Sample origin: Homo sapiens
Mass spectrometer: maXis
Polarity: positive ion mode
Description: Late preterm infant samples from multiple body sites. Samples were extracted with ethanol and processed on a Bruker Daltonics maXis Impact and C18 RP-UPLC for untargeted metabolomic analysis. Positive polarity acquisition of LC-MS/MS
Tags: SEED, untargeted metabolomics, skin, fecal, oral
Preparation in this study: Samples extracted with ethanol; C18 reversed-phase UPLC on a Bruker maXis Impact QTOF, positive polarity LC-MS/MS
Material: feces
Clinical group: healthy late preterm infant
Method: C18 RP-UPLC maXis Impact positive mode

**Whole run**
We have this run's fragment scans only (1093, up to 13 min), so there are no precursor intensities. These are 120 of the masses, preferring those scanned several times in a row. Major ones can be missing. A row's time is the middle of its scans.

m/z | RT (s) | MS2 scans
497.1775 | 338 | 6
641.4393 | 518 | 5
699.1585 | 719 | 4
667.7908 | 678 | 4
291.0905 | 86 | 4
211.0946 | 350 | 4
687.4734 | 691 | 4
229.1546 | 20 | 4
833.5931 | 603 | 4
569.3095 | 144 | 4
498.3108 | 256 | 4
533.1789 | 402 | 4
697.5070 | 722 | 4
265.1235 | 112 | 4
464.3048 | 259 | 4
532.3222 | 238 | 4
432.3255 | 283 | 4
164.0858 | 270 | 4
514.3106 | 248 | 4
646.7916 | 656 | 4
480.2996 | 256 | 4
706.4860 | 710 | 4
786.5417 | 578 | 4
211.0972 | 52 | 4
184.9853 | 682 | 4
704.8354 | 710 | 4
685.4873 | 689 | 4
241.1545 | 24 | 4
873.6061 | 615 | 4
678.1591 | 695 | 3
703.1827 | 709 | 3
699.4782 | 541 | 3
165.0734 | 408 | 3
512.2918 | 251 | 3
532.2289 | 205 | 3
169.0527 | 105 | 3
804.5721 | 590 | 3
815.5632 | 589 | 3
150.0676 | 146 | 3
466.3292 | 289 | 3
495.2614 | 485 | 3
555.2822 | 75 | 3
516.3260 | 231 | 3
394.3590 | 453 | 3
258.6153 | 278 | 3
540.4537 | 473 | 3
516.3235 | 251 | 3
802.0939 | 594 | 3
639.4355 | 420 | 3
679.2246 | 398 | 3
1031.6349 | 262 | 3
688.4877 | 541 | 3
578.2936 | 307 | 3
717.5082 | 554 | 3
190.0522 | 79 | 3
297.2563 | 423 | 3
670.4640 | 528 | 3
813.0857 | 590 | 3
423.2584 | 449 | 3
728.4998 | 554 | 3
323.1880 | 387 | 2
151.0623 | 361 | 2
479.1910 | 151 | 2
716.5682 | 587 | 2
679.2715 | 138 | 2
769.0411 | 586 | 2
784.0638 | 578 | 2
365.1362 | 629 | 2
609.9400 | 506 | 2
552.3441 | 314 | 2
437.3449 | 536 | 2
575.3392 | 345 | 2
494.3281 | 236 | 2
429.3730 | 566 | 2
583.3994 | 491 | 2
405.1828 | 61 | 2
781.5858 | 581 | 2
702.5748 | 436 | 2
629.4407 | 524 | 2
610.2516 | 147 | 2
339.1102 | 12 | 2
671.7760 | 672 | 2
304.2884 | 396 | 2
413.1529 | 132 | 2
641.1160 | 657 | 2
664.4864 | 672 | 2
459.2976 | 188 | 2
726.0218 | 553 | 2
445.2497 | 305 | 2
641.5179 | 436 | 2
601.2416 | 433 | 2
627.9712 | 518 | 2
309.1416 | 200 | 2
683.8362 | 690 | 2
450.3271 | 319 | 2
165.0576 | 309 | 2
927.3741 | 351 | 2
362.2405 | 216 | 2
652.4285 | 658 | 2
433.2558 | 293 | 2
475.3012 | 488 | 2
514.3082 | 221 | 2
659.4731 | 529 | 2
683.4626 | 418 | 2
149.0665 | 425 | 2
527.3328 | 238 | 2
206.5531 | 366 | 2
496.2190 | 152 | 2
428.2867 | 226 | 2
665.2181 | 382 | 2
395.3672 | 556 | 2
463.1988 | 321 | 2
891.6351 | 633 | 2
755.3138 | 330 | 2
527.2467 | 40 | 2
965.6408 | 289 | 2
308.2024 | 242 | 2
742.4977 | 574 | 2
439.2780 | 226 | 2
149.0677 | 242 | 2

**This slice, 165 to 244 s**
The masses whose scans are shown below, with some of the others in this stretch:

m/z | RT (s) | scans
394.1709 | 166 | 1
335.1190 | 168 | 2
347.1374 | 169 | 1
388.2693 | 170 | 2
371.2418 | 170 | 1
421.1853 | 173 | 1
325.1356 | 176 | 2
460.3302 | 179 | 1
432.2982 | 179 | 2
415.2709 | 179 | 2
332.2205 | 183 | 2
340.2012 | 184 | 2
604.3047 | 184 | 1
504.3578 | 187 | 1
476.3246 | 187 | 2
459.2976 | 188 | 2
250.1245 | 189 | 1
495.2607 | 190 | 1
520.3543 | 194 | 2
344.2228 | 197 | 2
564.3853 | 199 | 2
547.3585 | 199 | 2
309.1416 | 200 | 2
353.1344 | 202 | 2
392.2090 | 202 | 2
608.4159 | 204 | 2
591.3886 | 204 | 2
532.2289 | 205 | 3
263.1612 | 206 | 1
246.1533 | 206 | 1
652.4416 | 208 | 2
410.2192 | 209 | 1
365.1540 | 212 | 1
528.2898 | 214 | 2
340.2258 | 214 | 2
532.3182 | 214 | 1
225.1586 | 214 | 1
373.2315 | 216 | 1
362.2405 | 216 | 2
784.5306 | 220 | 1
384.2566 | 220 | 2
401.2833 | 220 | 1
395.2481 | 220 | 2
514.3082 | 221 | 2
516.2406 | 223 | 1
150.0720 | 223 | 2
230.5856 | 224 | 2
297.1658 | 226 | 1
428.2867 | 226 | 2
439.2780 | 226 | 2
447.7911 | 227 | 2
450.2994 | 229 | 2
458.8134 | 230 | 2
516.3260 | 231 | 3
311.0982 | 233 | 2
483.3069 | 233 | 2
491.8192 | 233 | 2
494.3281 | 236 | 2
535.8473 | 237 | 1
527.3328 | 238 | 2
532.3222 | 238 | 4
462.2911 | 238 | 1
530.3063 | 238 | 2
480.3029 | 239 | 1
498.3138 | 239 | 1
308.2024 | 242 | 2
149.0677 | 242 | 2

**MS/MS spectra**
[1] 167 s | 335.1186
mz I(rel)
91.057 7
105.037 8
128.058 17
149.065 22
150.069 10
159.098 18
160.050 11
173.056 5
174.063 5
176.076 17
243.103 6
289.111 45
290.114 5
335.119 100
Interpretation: Mass differences fit CH2O2 to 289.111.

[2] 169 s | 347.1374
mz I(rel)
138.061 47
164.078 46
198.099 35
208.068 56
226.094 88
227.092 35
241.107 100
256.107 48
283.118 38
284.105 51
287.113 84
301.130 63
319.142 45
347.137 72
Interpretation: Mass differences fit CO to 319.142, CH2O2 to 301.130, C2H4O2 to 287.113. Tentative formulas, best first: C12H25N2NaO6P+ 0.39.

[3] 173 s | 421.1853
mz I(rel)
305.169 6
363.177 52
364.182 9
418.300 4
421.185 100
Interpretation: Composition C20H30NaO8+; not identified further. This ion alone may not settle the call. Estimated probability 0.96.

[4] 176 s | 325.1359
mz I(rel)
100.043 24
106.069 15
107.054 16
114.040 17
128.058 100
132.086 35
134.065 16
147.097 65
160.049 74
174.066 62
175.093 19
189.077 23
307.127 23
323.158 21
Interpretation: Mass differences fit H2O to 307.127. Ion formula probably C15H21N2O6+. Possibly formed in the source. Estimated probability 0.78.

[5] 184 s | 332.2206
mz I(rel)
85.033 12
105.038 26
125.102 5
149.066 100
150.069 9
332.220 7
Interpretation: Composition C15H30N3O5+; not identified further. A better scan would help confirm this. Some main peaks are unassigned, so the spectrum may be mixed.

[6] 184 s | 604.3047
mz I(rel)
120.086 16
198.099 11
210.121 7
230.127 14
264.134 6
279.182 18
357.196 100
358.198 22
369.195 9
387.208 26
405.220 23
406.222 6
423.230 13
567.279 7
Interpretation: Ion formula probably C26H46N5O9S+. This ion alone may not settle the call. Estimated probability 0.79.

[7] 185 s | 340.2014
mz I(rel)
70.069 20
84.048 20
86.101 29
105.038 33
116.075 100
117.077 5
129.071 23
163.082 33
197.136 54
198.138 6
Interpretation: Ion formula probably C15H26N5O4+. This spectrum alone may not be enough to confirm it. Some main peaks are unassigned, so the spectrum may be mixed.

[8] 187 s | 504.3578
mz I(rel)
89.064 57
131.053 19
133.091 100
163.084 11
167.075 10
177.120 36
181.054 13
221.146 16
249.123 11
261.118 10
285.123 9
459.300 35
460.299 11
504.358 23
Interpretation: Mass differences fit C2H7N to 459.300. Ion formula probably C32H46N3O2+. This ion alone may not settle the call. Some main peaks are unassigned, so the spectrum may be mixed.

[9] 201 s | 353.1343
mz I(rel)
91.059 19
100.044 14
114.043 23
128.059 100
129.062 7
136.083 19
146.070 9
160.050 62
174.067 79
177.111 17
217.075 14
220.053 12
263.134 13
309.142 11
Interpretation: Mass differences fit CO2 to 309.142. Ion formula probably C19H22NaO5+. This ion alone may not settle the call. Estimated probability 0.58.

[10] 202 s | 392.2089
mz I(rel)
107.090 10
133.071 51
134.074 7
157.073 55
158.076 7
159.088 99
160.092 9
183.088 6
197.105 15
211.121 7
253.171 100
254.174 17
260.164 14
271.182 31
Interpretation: Mass differences fit C5H8O4 to 260.164.

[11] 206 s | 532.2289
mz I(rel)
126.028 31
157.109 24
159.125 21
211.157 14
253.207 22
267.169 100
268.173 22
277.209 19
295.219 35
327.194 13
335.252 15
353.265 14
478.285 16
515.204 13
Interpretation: Formula only (level 4): C20H34N7O8P, [M+H]+.

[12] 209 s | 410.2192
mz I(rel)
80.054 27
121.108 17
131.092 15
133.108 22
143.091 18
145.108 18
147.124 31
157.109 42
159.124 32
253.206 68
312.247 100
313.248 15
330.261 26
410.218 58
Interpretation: Mass differences fit SO3 to 330.261. Fragments with one fitting formula: 147.124 C5H15N4O+.

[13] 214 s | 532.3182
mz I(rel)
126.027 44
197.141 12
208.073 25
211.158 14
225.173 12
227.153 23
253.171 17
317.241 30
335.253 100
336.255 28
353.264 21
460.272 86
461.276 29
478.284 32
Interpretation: Mass differences fit 3 H2O to 478.284.

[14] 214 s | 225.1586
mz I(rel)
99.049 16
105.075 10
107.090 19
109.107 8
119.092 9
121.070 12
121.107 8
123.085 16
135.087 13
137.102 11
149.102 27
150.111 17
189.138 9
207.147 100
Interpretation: Mass differences fit H2O to 207.147. Tentative formulas, best first: C12H21N2O2+ 0.77.

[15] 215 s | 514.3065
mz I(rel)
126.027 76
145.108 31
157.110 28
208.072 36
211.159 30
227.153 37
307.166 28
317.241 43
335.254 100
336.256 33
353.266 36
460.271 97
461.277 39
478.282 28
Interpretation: Mass differences fit 2 H2O to 478.282, 3 H2O to 460.271.

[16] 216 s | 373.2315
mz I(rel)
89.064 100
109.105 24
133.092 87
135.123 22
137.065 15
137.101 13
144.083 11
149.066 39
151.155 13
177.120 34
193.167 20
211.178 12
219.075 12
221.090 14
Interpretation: Mass differences fit C6H10O5 to 211.178, C6H12O6 to 193.167.

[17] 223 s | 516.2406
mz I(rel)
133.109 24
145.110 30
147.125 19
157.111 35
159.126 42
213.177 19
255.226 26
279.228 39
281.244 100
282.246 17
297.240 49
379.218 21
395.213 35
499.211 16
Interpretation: Mass differences fit NH3 to 499.211. Fragments with one fitting formula: 147.125 C5H15N4O+.

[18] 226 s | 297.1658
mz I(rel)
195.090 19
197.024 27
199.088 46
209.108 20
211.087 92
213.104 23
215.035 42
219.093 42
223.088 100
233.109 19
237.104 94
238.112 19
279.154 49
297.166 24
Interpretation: Mass differences fit H2O to 279.154.

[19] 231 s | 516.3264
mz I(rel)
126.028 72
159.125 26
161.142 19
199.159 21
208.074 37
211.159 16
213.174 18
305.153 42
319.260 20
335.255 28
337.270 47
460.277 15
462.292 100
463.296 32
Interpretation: Mass differences fit 3 H2O to 462.292. Fragments with one fitting formula: 161.142 C6H17N4O+.

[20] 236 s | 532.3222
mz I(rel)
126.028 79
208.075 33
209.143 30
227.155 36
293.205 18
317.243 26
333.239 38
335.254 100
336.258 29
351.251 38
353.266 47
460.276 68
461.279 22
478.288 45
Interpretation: Mass differences fit 3 H2O to 478.288.

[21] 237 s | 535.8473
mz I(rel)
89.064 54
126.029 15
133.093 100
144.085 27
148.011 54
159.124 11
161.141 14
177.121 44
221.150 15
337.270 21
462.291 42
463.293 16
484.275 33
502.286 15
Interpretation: Fragments with one fitting formula: 161.141 C6H17N4O+.

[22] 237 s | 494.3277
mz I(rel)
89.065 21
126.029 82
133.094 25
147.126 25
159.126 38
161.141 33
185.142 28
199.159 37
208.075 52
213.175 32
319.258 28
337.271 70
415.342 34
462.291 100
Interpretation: Fragments with one fitting formula: 161.141 C6H17N4O+, 147.126 C5H15N4O+.

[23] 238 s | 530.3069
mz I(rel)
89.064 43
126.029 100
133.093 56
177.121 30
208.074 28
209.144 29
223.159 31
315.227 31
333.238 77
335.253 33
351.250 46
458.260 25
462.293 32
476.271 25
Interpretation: Mass differences fit 3 H2O to 476.271.

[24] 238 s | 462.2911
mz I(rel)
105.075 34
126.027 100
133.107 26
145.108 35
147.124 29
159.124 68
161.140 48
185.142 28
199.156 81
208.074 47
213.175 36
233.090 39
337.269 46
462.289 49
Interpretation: Fragments with one fitting formula: 161.140 C6H17N4O+, 147.124 C5H15N4O+.

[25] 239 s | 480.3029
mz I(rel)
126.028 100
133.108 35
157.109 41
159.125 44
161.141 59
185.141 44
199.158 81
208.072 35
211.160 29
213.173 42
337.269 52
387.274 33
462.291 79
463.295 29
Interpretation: Mass differences fit H2O to 462.291. Fragments with one fitting formula: 161.141 C6H17N4O+.

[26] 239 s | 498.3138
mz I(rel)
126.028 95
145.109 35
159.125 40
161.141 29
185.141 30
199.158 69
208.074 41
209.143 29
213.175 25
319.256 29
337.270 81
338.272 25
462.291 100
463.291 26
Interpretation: Mass differences fit 2 H2O to 462.291. Fragments with one fitting formula: 161.141 C6H17N4O+.

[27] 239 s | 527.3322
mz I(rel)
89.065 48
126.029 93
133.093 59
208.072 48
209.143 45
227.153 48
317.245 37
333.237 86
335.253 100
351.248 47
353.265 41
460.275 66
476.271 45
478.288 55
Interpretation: No annotation.

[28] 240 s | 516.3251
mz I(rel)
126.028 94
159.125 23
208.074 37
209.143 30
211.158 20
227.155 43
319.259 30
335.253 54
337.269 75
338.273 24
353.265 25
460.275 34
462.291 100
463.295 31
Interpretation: Mass differences fit 3 H2O to 462.291.

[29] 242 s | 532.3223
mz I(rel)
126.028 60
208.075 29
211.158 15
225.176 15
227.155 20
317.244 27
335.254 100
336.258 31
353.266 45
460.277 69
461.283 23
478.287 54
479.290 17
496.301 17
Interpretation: Mass differences fit 2 H2O to 496.301, 3 H2O to 478.287.

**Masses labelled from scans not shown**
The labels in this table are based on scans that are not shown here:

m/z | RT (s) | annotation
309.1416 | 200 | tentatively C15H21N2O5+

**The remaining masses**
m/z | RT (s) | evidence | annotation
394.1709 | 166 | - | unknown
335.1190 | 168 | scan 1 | unknown
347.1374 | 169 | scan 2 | unknown
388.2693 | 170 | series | probably an ethoxylated polymer, in a series 44.026 Da apart in neutral mass
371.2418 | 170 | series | probably an ethoxylated polymer, in a series 44.026 Da apart in neutral mass
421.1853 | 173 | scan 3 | probably C20H30NaO8+
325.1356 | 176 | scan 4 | tentatively C15H21N2O6+
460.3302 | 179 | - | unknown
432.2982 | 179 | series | probably an ethoxylated polymer, in a series 44.026 Da apart in neutral mass
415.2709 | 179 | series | probably an ethoxylated polymer, in a series 44.026 Da apart in neutral mass
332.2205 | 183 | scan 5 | probably C15H30N3O5+ (the spectrum may be mixed)
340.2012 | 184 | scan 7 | tentatively C15H26N5O4+ (the spectrum may be mixed)
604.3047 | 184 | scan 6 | tentatively C26H46N5O9S+
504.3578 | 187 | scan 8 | tentatively C32H46N3O2+ (the spectrum may be mixed)
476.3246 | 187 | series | probably an ethoxylated polymer, in a series 44.026 Da apart in neutral mass
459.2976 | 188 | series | probably an ethoxylated polymer, in a series 44.026 Da apart in neutral mass
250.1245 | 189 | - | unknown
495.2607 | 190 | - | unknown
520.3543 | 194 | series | probably an ethoxylated polymer, in a series 44.026 Da apart in neutral mass
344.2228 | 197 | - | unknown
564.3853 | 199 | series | probably an ethoxylated polymer, in a series 44.026 Da apart in neutral mass
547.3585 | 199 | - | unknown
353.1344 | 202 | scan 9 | tentatively C19H22NaO5+
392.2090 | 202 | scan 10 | unknown
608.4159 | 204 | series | probably an ethoxylated polymer, in a series 44.026 Da apart in neutral mass
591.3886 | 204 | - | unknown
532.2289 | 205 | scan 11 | probably C20H34N7O8P [M+H]+
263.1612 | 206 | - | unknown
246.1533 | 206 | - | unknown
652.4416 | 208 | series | probably an ethoxylated polymer, in a series 44.026 Da apart in neutral mass
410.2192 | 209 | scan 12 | unknown
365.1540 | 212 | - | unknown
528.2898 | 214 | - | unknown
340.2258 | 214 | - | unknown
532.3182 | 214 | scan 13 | unknown
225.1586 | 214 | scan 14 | unknown
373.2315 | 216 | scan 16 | unknown
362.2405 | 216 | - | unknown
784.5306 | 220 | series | probably an ethoxylated polymer, in a series 44.026 Da apart in neutral mass
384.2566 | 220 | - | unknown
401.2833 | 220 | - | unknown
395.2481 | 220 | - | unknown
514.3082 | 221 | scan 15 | unknown
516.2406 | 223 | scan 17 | unknown
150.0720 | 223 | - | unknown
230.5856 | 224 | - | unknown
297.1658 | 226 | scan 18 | unknown
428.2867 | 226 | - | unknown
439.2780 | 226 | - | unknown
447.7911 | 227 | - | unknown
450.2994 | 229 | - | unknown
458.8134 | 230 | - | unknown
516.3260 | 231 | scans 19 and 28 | unknown
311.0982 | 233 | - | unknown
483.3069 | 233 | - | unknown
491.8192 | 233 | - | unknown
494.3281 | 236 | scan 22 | unknown
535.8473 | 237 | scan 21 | unknown
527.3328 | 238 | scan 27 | unknown
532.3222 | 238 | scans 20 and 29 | unknown
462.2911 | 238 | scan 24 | unknown
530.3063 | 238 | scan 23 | unknown
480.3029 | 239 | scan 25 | unknown
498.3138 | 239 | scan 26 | unknown
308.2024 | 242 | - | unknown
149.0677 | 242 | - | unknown